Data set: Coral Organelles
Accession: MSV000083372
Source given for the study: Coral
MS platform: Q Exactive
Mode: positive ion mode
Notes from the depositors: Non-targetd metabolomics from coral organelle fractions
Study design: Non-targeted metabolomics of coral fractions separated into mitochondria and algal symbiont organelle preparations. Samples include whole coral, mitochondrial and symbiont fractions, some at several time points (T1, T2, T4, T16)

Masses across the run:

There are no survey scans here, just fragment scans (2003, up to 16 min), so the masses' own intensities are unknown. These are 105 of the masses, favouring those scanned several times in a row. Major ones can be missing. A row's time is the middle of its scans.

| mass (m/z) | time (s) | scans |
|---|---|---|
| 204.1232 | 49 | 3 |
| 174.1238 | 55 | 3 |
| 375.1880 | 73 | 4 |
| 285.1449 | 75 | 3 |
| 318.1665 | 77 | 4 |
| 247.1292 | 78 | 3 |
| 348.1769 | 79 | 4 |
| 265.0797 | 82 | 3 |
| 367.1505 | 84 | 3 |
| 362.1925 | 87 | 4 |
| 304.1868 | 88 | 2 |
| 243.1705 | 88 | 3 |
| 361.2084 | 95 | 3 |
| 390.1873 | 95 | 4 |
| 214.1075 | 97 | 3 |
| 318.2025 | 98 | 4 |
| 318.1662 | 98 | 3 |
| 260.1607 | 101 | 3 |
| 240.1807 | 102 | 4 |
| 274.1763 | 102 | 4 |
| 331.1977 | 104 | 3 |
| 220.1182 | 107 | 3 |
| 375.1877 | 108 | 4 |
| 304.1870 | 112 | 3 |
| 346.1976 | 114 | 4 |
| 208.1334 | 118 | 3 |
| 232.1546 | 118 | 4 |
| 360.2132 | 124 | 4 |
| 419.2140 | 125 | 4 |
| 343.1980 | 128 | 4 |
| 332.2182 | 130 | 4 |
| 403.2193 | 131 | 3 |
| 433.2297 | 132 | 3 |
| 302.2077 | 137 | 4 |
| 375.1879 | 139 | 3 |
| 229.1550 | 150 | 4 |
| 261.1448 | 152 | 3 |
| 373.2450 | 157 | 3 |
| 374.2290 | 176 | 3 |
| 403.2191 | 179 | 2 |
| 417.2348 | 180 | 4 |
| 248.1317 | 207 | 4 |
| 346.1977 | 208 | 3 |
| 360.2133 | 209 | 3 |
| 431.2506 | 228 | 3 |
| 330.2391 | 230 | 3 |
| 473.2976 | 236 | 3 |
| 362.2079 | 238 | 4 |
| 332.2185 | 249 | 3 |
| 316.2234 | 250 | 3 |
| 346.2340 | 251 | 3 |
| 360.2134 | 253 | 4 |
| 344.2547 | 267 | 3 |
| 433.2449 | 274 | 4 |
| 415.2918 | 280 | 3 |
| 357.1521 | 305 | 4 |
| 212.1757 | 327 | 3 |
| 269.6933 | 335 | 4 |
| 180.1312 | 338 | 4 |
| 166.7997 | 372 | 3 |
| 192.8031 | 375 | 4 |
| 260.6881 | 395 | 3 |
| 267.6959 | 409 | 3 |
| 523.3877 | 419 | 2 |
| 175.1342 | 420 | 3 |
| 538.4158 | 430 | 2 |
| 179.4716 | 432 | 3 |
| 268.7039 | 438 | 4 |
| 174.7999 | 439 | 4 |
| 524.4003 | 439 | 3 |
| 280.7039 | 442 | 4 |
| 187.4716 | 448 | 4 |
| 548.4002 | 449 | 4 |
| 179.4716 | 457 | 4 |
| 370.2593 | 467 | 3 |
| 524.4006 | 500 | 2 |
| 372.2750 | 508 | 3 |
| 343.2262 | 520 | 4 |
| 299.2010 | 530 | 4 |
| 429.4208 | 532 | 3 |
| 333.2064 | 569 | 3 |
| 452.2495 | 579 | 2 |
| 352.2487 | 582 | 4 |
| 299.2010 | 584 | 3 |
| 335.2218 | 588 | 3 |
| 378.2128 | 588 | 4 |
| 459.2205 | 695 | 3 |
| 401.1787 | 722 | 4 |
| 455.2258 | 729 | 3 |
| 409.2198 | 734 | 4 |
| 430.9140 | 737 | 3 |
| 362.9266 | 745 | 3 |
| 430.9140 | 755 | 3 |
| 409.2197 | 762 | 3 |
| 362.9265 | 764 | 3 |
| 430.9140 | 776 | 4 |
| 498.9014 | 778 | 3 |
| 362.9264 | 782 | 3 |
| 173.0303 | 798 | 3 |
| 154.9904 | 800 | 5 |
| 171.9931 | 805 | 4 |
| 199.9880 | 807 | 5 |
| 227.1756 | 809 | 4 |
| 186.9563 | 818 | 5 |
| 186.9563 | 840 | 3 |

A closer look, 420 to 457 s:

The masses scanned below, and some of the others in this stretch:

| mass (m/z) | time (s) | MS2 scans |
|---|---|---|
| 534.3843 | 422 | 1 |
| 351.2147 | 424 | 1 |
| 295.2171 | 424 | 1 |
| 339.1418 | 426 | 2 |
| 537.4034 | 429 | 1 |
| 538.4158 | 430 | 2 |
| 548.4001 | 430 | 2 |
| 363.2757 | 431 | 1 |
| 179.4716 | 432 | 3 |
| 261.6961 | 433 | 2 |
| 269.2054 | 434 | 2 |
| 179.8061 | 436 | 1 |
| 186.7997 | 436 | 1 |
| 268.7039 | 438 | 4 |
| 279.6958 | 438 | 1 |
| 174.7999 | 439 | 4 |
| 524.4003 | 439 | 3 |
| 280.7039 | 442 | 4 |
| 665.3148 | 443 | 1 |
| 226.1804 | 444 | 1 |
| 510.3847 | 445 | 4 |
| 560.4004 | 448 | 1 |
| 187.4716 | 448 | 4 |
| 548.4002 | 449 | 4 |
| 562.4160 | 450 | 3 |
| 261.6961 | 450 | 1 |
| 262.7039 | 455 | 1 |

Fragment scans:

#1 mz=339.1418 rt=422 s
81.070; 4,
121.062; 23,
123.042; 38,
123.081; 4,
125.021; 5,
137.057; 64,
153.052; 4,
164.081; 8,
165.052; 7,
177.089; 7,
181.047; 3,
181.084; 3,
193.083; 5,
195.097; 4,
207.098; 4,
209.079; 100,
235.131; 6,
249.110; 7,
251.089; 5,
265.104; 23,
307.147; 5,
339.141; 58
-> Likely formula C15H24O7 ([M+Na]+, ion C15H24NaO7+).
Annotated peaks:
- 121.062 = C6H10NaO+
- 123.042 = C5H8NaO2+
- 123.081 = C8H11O+
- 125.021 = C4H6NaO3+
- 137.057 = C6H10NaO2+
- 153.052 = C6H10NaO3+
- 165.052 = C7H10NaO3+
- 177.089 = C9H14NaO2+
- 193.083 = C9H14NaO3+
- 209.079 = C9H14NaO4+
- 235.131 = C12H20NaO3+
- 249.110 = C12H18NaO4+ (loss of C3H6O3)
- 251.089 = C11H16NaO5+ (loss of C4H8O2)
- 265.104 = C12H18NaO5+ (loss of C3H6O2)
- 339.141 = C15H24NaO7+ (precursor)

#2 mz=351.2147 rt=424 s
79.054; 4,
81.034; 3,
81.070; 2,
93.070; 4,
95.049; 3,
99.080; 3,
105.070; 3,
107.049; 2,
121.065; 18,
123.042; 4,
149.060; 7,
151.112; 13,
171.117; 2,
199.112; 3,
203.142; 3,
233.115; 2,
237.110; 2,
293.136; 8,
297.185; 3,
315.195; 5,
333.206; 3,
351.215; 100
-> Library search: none. Formula candidates: C18H32NaO5+ 0.11. Low-mass fragments fit 171.117 C13H15+, 151.112 C10H15O+, 121.065 C8H9O+, 107.049 C7H7O+, 105.070 C8H9+, 99.080 C6H11O+, 95.049 C6H7O+, 93.070 C7H9+, 81.070 C6H9+, 81.034 C5H5O+, 79.054 C6H7+.

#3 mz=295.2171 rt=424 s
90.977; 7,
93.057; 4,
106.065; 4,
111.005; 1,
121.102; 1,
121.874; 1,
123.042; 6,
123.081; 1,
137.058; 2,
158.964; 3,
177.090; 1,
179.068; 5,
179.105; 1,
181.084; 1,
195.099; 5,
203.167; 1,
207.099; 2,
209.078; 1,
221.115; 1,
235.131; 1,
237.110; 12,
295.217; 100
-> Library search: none. No confident formula. Low-mass fragments fit 121.102 C9H13+, 106.065 C7H8N+.

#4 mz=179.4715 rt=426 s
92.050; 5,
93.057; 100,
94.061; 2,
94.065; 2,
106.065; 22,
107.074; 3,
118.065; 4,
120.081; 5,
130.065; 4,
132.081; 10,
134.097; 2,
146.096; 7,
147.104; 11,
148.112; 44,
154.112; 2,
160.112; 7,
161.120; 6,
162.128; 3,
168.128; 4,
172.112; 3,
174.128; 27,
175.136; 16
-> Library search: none. No confident formula.

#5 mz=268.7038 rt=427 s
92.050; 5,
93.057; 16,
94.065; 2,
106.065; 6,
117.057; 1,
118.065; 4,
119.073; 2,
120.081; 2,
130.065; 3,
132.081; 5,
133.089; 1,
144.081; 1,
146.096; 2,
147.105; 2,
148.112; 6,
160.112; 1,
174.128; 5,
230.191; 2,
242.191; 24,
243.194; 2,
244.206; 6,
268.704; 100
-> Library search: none. No confident formula.

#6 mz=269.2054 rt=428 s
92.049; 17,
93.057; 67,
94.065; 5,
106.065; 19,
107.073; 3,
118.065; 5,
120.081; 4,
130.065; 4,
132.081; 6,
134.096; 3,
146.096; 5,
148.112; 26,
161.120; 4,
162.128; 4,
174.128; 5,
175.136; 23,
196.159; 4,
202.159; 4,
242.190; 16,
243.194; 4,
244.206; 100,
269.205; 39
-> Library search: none. No confident formula. Low-mass fragments fit 94.065 C6H8N+.

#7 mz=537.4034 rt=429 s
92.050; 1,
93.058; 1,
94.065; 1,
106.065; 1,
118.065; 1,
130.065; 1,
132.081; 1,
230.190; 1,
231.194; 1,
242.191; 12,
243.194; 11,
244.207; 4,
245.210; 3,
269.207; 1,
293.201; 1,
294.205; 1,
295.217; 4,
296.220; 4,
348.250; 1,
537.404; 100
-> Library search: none. No confident formula. Low-mass fragments fit 132.081 C9H10N+, 130.065 C9H8N+, 118.065 C8H8N+, 106.065 C7H8N+, 92.050 C6H6N+.

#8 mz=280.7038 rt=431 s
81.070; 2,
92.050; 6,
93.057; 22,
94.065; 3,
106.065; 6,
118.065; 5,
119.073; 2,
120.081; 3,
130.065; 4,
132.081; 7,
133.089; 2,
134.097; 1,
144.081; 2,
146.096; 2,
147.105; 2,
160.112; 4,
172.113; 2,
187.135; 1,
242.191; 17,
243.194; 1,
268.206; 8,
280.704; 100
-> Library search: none. No confident formula.

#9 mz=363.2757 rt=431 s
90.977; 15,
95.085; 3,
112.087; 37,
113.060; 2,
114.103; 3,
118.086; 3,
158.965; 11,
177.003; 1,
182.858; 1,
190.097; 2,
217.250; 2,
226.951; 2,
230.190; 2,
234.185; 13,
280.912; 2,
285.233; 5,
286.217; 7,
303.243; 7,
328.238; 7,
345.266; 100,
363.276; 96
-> Formula only (level 4): C20H34N4O2, [M+H]+.
Annotated peaks:
- 112.087 = C5H10N3+
- 234.185 = C15H24NO+
- 285.233 = C19H29N2+ (loss of CH6N2O2)
- 286.217 = C19H28NO+ (loss of CH7N3O)
- 303.243 = C19H31N2O+ (loss of CH4N2O)
- 328.238 = C20H30N3O+ (loss of H2O + NH3)
- 345.266 = C20H33N4O+ (loss of H2O)
- 363.276 = C20H35N4O2+ (precursor)

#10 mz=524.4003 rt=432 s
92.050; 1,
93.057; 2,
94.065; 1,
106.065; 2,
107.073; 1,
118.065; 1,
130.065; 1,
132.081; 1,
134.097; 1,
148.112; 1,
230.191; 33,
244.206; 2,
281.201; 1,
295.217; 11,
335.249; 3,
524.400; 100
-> Best ion formula, uncertain: C36H50N3+. Likely class: Pyridines and derivatives.
Annotated peaks:
- 106.065 = C7H8N+
- 230.191 = C16H24N+
- 244.206 = C17H26N+
- 295.217 = C20H27N2+
- 335.249 = C23H31N2+
- 524.400 = C36H50N3+ (precursor)
Candidates for C36H50N3 [M]+, with the chance of each:
- C(=CCc1cccnc1)CCCCCCCC[n+]1cccc(CCCCCCC=CCCc2cccnc2)c1: 12%
- none of these: 88%

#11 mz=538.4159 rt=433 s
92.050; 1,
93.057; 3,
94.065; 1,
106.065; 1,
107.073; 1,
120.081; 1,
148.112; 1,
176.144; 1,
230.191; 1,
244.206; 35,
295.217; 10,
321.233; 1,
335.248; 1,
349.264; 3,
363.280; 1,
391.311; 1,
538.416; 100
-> Best ion formula, uncertain: C37H52N3+. Likely class: Pyridines and derivatives.
Annotated peaks:
- 230.191 = C16H24N+
- 244.206 = C17H26N+
- 295.217 = C20H27N2+
- 349.264 = C24H33N2+
- 538.416 = C37H52N3+ (precursor)

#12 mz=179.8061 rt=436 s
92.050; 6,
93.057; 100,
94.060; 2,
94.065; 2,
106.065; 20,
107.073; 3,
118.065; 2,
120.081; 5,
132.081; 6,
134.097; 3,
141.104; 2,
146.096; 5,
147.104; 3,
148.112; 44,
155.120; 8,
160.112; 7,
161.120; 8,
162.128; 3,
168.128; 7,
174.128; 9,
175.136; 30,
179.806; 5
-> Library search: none. No confident formula.

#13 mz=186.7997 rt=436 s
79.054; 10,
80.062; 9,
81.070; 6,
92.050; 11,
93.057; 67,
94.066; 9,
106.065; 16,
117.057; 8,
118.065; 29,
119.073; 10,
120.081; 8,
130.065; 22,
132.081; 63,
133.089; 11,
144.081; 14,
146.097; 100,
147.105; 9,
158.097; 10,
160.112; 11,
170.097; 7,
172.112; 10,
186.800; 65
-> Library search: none. No confident formula.

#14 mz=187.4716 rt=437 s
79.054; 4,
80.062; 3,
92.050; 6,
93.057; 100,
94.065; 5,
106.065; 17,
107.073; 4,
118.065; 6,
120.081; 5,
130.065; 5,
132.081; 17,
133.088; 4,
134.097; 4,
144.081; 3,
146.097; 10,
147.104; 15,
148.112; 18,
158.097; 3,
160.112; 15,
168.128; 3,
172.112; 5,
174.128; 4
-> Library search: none. No confident formula.

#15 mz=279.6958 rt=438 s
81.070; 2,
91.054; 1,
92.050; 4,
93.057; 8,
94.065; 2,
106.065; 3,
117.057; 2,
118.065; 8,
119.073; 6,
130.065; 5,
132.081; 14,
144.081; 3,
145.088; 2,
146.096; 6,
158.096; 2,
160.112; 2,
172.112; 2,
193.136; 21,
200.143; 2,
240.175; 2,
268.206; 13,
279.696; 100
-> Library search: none. No confident formula.

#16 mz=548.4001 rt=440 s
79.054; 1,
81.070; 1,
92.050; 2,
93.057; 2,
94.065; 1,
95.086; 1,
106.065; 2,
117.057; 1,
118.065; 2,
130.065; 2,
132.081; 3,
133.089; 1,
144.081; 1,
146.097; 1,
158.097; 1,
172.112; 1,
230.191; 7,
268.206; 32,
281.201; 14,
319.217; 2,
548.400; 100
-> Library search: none. Formula candidates: C38H50N3+ 0.21. Low-mass fragments fit 132.081 C9H10N+, 130.065 C9H8N+, 118.065 C8H8N+, 106.065 C7H8N+, 92.050 C6H6N+.

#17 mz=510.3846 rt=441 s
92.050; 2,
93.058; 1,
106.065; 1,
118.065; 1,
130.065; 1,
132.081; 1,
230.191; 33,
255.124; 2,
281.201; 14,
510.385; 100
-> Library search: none. Formula candidates: C35H48N3+ 0.46.

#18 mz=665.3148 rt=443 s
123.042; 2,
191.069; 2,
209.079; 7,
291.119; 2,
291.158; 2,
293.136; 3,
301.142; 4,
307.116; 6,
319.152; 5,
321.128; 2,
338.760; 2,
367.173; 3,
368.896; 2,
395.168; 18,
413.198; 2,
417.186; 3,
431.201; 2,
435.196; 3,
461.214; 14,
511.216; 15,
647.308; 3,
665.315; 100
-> Best ion formula, uncertain: C32H50NaO13+.
Annotated peaks:
- 123.042 = C5H8NaO2+
- 209.079 = C9H14NaO4+
- 293.136 = C14H22NaO5+
- 301.142 = C16H22NaO4+
- 307.116 = C14H20NaO6+
- 319.152 = C16H24NaO5+
- 321.128 = C24H17O+
- 367.173 = C17H28NaO7+
- 395.168 = C18H28NaO8+
- 461.214 = C23H34NaO8+
- 511.216 = C23H36NaO11+
- 665.315 = C32H50NaO13+ (precursor)
Candidates for C32H50O13 [M+Na]+, with the chance of each:
- CC=CC(C)C1OC1(C)C(O)C1COC(=O)C(O)C(OC)C(C)C(=O)C(C)C(O)C(C)=CC(C)C(=O)CC(O)C(O)(CO)C1=O: 13%
- none of these: 87%

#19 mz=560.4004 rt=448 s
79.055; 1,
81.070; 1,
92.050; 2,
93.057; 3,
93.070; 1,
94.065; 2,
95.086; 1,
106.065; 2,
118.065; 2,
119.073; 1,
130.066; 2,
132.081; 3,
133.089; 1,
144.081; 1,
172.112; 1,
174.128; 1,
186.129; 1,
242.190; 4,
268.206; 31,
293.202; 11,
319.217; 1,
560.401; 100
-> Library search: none. Formula candidates: C39H50N3+ 0.29. Low-mass fragments fit 132.081 C9H10N+, 130.066 C9H8N+, 118.065 C8H8N+, 106.065 C7H8N+, 94.065 C6H8N+, 92.050 C6H6N+.

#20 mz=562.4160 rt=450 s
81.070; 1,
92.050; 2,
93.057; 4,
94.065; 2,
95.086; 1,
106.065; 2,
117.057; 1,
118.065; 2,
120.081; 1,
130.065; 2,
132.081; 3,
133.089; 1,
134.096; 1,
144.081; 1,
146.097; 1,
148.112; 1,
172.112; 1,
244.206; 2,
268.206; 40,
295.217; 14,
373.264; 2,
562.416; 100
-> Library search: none. Formula candidates: C39H52N3+ 0.25. Low-mass fragments fit 132.081 C9H10N+, 106.065 C7H8N+, 92.050 C6H6N+.

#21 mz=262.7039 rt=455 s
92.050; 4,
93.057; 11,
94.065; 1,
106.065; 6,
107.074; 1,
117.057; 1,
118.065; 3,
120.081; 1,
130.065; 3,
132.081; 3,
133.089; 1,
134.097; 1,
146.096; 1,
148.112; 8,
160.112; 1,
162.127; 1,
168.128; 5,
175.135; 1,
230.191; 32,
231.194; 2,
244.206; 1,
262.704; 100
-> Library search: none. No confident formula.

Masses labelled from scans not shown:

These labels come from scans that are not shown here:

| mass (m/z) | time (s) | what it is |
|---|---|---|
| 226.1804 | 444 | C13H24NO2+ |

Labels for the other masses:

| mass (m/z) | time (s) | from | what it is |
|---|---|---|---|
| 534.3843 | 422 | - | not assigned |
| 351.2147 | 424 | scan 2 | not assigned |
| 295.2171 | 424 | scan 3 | not assigned |
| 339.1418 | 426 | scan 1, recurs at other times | probably C15H24O7 [M+Na]+ (perhaps background, or a peak's tail) |
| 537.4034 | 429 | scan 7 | not assigned |
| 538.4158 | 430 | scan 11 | tentatively C37H52N3+ |
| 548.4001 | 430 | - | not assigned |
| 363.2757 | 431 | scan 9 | probably C20H34N4O2 [M+H]+ |
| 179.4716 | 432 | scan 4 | not assigned |
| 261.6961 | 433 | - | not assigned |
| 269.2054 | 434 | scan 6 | not assigned |
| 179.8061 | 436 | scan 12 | not assigned |
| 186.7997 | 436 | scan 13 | not assigned |
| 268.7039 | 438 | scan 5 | not assigned |
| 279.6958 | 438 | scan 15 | not assigned |
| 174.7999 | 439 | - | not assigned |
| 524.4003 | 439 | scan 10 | tentatively C36H50N3+ |
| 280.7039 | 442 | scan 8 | not assigned |
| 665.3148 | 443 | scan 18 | tentatively C32H50NaO13+ |
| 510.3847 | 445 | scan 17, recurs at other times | not assigned (perhaps background, or a peak's tail) |
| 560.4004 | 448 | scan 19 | not assigned |
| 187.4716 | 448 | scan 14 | not assigned |
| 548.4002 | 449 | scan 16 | not assigned |
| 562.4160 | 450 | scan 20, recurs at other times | not assigned (perhaps background, or a peak's tail) |
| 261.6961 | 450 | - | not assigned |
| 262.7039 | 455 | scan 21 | not assigned |